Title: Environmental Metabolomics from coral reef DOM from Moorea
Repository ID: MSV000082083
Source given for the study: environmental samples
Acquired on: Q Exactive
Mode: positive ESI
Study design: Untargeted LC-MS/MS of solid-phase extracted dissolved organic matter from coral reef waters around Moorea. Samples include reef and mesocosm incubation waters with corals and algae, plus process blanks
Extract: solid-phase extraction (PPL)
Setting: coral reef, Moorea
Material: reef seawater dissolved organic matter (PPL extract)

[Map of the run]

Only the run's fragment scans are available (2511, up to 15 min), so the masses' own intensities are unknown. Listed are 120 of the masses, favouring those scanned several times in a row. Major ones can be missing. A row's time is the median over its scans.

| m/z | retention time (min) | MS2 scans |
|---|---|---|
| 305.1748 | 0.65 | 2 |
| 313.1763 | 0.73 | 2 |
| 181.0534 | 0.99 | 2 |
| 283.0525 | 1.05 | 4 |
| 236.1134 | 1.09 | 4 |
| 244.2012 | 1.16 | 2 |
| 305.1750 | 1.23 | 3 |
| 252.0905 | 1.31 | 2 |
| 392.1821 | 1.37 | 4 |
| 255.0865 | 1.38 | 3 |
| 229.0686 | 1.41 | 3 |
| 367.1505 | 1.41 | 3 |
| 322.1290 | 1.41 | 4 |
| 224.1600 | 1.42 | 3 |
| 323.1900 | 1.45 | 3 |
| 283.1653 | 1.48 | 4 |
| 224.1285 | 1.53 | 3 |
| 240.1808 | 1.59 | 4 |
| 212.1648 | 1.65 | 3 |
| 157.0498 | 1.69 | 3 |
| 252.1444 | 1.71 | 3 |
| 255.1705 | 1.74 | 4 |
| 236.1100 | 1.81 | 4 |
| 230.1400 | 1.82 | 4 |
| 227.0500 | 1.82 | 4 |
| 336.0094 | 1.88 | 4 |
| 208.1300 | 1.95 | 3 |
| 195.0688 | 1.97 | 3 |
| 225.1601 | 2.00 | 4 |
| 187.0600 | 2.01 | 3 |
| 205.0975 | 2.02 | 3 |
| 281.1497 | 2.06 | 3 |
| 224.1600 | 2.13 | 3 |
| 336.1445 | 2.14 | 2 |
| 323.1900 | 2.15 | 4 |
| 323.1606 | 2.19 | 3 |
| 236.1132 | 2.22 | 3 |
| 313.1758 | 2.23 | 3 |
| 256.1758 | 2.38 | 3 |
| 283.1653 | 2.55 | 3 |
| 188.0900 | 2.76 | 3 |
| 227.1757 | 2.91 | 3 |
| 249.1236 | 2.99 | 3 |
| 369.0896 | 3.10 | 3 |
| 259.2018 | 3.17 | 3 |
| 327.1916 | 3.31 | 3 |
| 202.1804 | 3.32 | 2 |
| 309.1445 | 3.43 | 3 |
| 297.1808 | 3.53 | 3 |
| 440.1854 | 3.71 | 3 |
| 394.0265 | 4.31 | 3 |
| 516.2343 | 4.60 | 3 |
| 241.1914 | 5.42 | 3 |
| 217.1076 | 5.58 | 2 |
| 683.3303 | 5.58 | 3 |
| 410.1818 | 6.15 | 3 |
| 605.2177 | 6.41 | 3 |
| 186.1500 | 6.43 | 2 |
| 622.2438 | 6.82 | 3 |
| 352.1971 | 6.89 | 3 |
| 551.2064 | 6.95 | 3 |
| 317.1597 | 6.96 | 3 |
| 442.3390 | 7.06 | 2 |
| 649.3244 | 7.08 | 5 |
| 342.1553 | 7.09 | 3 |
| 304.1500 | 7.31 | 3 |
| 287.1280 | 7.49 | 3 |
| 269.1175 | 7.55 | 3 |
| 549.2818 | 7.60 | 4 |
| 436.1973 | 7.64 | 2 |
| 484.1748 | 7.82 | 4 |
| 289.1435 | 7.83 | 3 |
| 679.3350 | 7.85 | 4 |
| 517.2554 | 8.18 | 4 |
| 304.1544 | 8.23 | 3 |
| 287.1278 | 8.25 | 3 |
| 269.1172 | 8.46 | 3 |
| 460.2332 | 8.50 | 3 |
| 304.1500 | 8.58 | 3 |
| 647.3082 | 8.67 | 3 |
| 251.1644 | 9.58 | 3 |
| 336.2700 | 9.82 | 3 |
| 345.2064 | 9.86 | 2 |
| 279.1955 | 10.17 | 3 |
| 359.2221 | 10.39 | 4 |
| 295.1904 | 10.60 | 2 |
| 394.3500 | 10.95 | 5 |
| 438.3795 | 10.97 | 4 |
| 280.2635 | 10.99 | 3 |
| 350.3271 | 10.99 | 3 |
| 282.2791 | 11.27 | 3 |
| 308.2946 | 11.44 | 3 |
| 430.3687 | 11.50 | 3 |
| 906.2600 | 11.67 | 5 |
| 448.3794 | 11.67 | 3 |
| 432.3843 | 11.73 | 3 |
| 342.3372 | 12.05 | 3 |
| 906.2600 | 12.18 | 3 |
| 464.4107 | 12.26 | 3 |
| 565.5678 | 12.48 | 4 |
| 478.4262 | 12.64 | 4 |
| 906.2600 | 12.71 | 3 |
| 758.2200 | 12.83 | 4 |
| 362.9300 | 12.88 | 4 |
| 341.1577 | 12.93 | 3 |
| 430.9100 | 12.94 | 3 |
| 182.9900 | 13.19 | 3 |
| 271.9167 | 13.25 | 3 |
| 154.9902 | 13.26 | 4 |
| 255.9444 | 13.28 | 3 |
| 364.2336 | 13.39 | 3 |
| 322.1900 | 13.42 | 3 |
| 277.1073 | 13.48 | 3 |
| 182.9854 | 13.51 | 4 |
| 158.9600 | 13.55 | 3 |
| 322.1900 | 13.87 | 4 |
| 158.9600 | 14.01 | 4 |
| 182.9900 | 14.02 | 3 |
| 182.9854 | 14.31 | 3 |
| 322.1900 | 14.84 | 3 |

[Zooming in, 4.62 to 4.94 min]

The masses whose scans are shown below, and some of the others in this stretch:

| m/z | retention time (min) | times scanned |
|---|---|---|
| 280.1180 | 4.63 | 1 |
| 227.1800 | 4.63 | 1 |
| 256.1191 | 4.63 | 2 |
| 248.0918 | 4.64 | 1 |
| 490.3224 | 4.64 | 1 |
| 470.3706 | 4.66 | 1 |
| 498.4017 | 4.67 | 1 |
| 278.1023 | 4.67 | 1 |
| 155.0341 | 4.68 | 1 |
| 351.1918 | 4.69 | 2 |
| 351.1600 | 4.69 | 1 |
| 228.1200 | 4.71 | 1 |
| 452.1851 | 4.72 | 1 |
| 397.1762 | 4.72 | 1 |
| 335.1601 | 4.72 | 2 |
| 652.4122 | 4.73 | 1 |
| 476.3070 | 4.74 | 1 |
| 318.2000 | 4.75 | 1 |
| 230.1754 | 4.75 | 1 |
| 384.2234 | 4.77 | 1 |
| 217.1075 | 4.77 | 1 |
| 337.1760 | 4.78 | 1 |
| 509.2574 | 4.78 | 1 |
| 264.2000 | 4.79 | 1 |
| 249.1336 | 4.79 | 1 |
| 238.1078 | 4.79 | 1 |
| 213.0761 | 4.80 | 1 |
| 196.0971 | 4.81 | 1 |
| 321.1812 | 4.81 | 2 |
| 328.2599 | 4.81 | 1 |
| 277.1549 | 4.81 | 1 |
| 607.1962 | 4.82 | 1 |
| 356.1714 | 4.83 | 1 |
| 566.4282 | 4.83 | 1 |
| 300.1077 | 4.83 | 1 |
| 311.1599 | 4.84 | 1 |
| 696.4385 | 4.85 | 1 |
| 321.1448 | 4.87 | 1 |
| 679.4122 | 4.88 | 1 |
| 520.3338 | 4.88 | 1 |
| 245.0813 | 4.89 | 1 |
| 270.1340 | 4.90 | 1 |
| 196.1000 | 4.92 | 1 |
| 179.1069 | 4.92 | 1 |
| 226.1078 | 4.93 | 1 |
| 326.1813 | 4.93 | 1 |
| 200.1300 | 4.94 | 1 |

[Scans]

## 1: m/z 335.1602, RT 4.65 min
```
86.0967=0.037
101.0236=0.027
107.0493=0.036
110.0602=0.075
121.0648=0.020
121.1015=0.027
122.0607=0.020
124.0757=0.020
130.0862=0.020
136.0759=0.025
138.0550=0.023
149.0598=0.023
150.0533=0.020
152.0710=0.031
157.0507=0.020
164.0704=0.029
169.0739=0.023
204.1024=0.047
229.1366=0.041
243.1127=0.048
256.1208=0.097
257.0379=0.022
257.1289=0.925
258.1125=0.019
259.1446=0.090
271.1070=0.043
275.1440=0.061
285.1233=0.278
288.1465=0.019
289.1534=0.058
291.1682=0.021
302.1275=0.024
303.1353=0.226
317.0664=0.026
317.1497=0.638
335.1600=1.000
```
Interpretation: C17H23N2O5+; most likely C17H22N2O5 as [M+H]+. No structure assigned.

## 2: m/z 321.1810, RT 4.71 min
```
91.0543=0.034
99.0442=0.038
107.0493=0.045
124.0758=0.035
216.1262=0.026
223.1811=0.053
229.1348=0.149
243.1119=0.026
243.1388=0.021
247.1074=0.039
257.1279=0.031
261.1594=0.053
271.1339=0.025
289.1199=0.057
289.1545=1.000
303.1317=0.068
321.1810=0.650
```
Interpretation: Mass differences fit CH4O to 289.1545. Fragment formulas: 289.1545 C16H21N2O3+, 229.1348 C14H17N2O+. Ion formula probably C17H25N2O4+.

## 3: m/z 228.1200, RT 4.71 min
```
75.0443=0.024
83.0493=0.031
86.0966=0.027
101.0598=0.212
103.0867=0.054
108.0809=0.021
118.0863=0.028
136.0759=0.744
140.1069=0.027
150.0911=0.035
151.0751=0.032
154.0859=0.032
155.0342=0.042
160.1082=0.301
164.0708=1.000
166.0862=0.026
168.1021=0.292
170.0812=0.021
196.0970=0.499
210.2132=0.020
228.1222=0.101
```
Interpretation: Small ions: 160.1082 C6H14N3O2+, 101.0598 C5H9O2+.

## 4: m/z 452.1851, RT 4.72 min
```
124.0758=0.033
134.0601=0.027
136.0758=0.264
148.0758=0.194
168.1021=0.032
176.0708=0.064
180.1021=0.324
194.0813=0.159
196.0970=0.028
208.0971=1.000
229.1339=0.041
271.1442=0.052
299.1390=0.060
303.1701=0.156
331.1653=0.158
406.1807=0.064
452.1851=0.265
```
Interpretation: Fragment formulas: 331.1653 C18H23N2O4+, 208.0971 C11H14NO3+, 194.0813 C10H12NO3+, 180.1021 C10H14NO2+, 148.0758 C9H10NO+, 136.0758 C8H10NO+. C21H30N3O6S+; most likely C21H29N3O6S as [M+H]+. No structure assigned. Class: Carboxylic acids and derivatives.

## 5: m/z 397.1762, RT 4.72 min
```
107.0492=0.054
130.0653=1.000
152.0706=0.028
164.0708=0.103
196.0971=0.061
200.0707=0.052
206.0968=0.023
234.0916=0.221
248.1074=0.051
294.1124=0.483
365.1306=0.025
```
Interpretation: Ion formula probably C22H25N2O5+.

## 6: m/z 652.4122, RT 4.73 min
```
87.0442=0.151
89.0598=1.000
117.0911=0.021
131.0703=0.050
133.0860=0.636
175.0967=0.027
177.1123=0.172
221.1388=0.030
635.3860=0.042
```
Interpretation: [M+NH4]+ of C28H58O15. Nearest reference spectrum HO-PEG14-OH, OCCOCCOCCOCCOCCOCCOCCOCCOCCOCCOCCOCCOCCOCCO; the fit is partial, so an isomer is as likely.

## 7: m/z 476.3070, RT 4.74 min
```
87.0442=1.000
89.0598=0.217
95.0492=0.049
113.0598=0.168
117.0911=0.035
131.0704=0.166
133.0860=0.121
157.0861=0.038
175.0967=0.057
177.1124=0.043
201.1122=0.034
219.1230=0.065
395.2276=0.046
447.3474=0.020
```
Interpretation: [M+NH4]+ of C20H42O11, probably decaethylene glycol, OCCOCCOCCOCCOCCOCCOCCOCCOCCOCCO. Class: Organooxygen compounds.
Possible structures for C20H42O11 [M+NH4]+ (probability):
decaethylene glycol, OCCOCCOCCOCCOCCOCCOCCOCCOCCOCCO 0.73
COC(COCCOCCOCCOCCOCCOCCOCCOCCO)OC 0.03
not listed 0.24

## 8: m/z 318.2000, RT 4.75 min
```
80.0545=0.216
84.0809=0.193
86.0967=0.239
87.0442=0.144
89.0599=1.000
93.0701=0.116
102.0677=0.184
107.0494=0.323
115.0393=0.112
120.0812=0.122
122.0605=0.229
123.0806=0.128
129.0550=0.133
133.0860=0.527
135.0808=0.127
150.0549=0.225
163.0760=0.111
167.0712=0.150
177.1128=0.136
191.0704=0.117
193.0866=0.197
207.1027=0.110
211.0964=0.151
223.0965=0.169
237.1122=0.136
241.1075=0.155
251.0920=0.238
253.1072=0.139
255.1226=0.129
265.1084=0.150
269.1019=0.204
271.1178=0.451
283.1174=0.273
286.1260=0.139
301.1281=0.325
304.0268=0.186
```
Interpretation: Small ions: 133.0860 C6H13O3+, 107.0494 C7H7O+, 89.0599 C4H9O2+, 86.0967 C5H12N+, 84.0809 C5H10N+. Often a marker: 133.0860 (polyethylene glycol unit), 89.0599 (polyethylene glycol unit), 86.0967 (leucine or isoleucine immonium); isomers are possible.

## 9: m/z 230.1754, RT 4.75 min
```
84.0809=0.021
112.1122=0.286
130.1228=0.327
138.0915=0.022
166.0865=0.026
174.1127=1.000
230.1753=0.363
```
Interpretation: Mass differences fit C4H8 to 174.1127. [M+H]+ of C12H23NO3, probably Icaridin, CCC(C)OC(=O)N1CCCCC1CCO.
Possible structures for C12H23NO3 [M+H]+ (probability):
Icaridin, CCC(C)OC(=O)N1CCCCC1CCO 0.81
not listed 0.19

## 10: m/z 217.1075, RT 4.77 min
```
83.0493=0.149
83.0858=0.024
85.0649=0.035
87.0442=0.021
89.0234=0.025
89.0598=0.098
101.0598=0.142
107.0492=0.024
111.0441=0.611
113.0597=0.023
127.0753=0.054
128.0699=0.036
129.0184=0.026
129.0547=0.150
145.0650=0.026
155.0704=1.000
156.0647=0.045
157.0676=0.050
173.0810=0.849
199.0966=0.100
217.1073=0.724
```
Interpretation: The ion is C10H17O5+. Possibly formed in the source.

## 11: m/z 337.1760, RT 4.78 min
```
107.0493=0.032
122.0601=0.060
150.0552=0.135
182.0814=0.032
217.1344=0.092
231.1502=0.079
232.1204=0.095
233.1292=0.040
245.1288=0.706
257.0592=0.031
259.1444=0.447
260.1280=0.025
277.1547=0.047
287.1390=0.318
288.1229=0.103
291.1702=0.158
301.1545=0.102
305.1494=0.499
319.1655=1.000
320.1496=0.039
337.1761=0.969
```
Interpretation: C17H25N2O5+; most likely C17H24N2O5 as [M+H]+. No structure assigned.

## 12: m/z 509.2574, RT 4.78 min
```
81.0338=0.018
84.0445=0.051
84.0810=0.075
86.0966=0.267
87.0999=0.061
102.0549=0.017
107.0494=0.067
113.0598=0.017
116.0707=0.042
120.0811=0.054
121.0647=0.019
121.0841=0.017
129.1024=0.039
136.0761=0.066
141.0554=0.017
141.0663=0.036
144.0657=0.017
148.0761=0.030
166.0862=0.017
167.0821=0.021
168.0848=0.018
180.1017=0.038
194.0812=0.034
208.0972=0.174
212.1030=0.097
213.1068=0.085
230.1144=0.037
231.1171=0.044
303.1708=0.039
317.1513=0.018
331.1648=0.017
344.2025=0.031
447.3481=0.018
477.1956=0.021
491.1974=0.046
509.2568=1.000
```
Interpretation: Small ions: 136.0761 C8H10NO+, 120.0811 C8H10N+, 107.0494 C7H7O+, 86.0966 C5H12N+, 84.0810 C5H10N+. Often a marker: 136.0761 (tyrosine immonium), 120.0811 (phenylalanine immonium), 86.0966 (leucine or isoleucine immonium); isomers are possible. Ranked ion formulas (unconfirmed): C19H37N6O10+, score 0.11.

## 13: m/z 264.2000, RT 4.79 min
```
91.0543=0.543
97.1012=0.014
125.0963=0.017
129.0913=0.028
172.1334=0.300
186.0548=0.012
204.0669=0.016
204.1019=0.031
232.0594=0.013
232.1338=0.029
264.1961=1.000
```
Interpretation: Ranked ion formulas (unconfirmed): C13H30NO2S+, score 0.14.

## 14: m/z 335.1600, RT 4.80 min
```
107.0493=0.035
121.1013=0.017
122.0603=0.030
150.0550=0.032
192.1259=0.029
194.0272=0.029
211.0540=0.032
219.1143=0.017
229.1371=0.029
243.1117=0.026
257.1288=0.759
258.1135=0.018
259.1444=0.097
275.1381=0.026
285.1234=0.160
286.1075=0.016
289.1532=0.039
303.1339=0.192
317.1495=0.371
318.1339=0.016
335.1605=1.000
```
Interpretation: C17H23N2O5+; most likely C17H22N2O5 as [M+H]+. No structure assigned.

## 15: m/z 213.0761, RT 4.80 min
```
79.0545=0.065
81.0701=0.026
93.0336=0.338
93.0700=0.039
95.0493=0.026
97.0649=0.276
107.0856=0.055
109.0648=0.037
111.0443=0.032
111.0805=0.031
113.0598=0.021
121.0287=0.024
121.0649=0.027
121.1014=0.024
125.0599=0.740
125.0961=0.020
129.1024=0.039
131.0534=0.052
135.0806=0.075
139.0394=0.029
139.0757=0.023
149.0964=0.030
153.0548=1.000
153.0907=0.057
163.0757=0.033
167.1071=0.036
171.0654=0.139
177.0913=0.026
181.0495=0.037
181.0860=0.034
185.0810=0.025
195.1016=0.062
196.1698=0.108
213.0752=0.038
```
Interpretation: Assigned product ions: 153.0548 C8H9O3+, 125.0599 C7H9O2+, 93.0336 C6H5O+. C10H13O5+; most likely C10H12O5 as [M+H]+. No structure assigned.

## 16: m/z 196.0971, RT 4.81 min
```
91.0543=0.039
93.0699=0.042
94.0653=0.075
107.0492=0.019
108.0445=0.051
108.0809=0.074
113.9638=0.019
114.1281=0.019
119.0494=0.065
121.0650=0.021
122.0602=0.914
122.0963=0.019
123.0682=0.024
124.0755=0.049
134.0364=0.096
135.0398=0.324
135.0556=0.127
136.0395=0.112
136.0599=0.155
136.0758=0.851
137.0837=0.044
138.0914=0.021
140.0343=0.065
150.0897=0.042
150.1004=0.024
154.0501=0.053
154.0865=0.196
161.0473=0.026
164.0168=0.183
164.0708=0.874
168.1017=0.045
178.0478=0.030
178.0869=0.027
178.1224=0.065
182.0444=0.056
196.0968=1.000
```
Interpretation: The ion is C10H14NO3+.

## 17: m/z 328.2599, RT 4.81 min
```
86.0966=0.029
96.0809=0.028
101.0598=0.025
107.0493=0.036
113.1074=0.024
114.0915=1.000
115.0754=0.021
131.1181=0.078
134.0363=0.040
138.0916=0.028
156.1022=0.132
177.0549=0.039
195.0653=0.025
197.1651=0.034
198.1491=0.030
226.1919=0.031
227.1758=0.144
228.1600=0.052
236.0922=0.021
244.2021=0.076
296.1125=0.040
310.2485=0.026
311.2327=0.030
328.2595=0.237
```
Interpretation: C17H34N3O3+; most likely C17H33N3O3 as [M+H]+. No structure assigned. Class: Fatty Acyls.

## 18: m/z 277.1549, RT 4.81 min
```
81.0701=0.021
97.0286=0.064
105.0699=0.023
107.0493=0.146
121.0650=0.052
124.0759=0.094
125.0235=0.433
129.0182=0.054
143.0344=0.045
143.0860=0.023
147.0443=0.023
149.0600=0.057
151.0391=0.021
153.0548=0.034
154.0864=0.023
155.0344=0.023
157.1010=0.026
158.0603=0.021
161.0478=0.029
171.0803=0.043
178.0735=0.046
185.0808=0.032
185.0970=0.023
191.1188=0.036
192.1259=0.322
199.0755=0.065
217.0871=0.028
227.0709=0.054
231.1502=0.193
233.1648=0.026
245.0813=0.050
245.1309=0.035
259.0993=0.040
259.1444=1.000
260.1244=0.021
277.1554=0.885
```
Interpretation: Fragments: 259.1444 C15H19N2O2+, 231.1502 C14H19N2O+, 125.0235 C6H5O3+. C15H21N2O3+; most likely C15H20N2O3 as [M+H]+. No structure assigned.

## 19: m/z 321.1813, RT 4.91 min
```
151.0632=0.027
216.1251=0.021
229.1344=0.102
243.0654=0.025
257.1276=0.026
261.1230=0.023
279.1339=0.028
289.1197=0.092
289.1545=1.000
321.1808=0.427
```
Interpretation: Mass differences fit CH4O to 289.1545. Ion formula probably C17H25N2O4+.

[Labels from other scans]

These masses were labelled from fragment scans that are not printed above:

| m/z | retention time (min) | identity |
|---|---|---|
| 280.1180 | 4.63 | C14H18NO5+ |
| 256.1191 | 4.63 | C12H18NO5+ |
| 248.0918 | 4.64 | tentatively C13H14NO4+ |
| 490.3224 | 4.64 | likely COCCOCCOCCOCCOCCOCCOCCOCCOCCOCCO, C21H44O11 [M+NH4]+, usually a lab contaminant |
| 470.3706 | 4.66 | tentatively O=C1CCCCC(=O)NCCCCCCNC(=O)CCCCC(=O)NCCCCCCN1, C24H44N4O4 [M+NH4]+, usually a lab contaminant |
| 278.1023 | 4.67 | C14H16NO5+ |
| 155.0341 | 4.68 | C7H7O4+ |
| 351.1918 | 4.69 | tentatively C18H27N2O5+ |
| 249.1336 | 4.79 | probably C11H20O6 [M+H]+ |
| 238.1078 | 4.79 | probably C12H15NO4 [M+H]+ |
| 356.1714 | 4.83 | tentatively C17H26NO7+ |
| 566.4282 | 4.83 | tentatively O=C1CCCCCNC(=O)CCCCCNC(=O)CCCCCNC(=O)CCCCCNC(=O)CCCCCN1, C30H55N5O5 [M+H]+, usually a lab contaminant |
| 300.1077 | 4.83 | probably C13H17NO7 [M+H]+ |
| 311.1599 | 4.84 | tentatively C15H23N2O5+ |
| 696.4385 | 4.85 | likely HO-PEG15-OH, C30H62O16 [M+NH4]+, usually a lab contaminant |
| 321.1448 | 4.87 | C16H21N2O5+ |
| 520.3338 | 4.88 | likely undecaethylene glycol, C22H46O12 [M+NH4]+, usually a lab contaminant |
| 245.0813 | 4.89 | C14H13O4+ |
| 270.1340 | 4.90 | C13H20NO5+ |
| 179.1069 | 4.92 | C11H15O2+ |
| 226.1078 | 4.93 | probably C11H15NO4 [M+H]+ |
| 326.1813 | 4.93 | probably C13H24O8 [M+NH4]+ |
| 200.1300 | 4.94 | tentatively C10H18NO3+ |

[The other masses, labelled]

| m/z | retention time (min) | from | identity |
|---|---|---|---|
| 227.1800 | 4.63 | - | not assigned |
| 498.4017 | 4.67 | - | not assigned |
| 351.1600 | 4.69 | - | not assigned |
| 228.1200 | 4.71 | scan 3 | not assigned |
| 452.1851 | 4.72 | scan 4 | probably C21H29N3O6S [M+H]+ |
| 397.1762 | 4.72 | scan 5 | tentatively C22H25N2O5+ |
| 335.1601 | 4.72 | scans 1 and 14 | probably C17H22N2O5 [M+H]+ |
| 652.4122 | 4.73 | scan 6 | tentatively HO-PEG14-OH or an isomer, C28H58O15 [M+NH4]+, usually a lab contaminant |
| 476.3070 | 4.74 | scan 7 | likely decaethylene glycol, C20H42O11 [M+NH4]+, usually a lab contaminant |
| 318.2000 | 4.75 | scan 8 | not assigned |
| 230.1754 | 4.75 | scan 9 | likely Icaridin, C12H23NO3 [M+H]+ |
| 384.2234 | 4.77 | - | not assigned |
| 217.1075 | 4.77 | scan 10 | C10H17O5+ |
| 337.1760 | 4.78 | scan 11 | probably C17H24N2O5 [M+H]+ |
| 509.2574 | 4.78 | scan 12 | not assigned |
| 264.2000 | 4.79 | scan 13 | not assigned |
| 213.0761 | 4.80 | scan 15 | probably C10H12O5 [M+H]+ |
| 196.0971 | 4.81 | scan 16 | C10H14NO3+ |
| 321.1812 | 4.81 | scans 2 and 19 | tentatively C17H25N2O4+ |
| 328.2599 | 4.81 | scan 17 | probably C17H33N3O3 [M+H]+ |
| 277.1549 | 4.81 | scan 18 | probably C15H20N2O3 [M+H]+ |
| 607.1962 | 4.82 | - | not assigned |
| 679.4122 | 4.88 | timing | probably [M+H]+ of the molecule that gives 696.4385 (likely HO-PEG15-OH), usually a lab contaminant |
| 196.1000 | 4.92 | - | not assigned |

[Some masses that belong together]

- At 4.85 min, 2 masses probably come from one molecule, likely HO-PEG15-OH (C30H62O16), usually a lab contaminant: 696.4385 [M+NH4]+ and 679.4122 [M+H]+.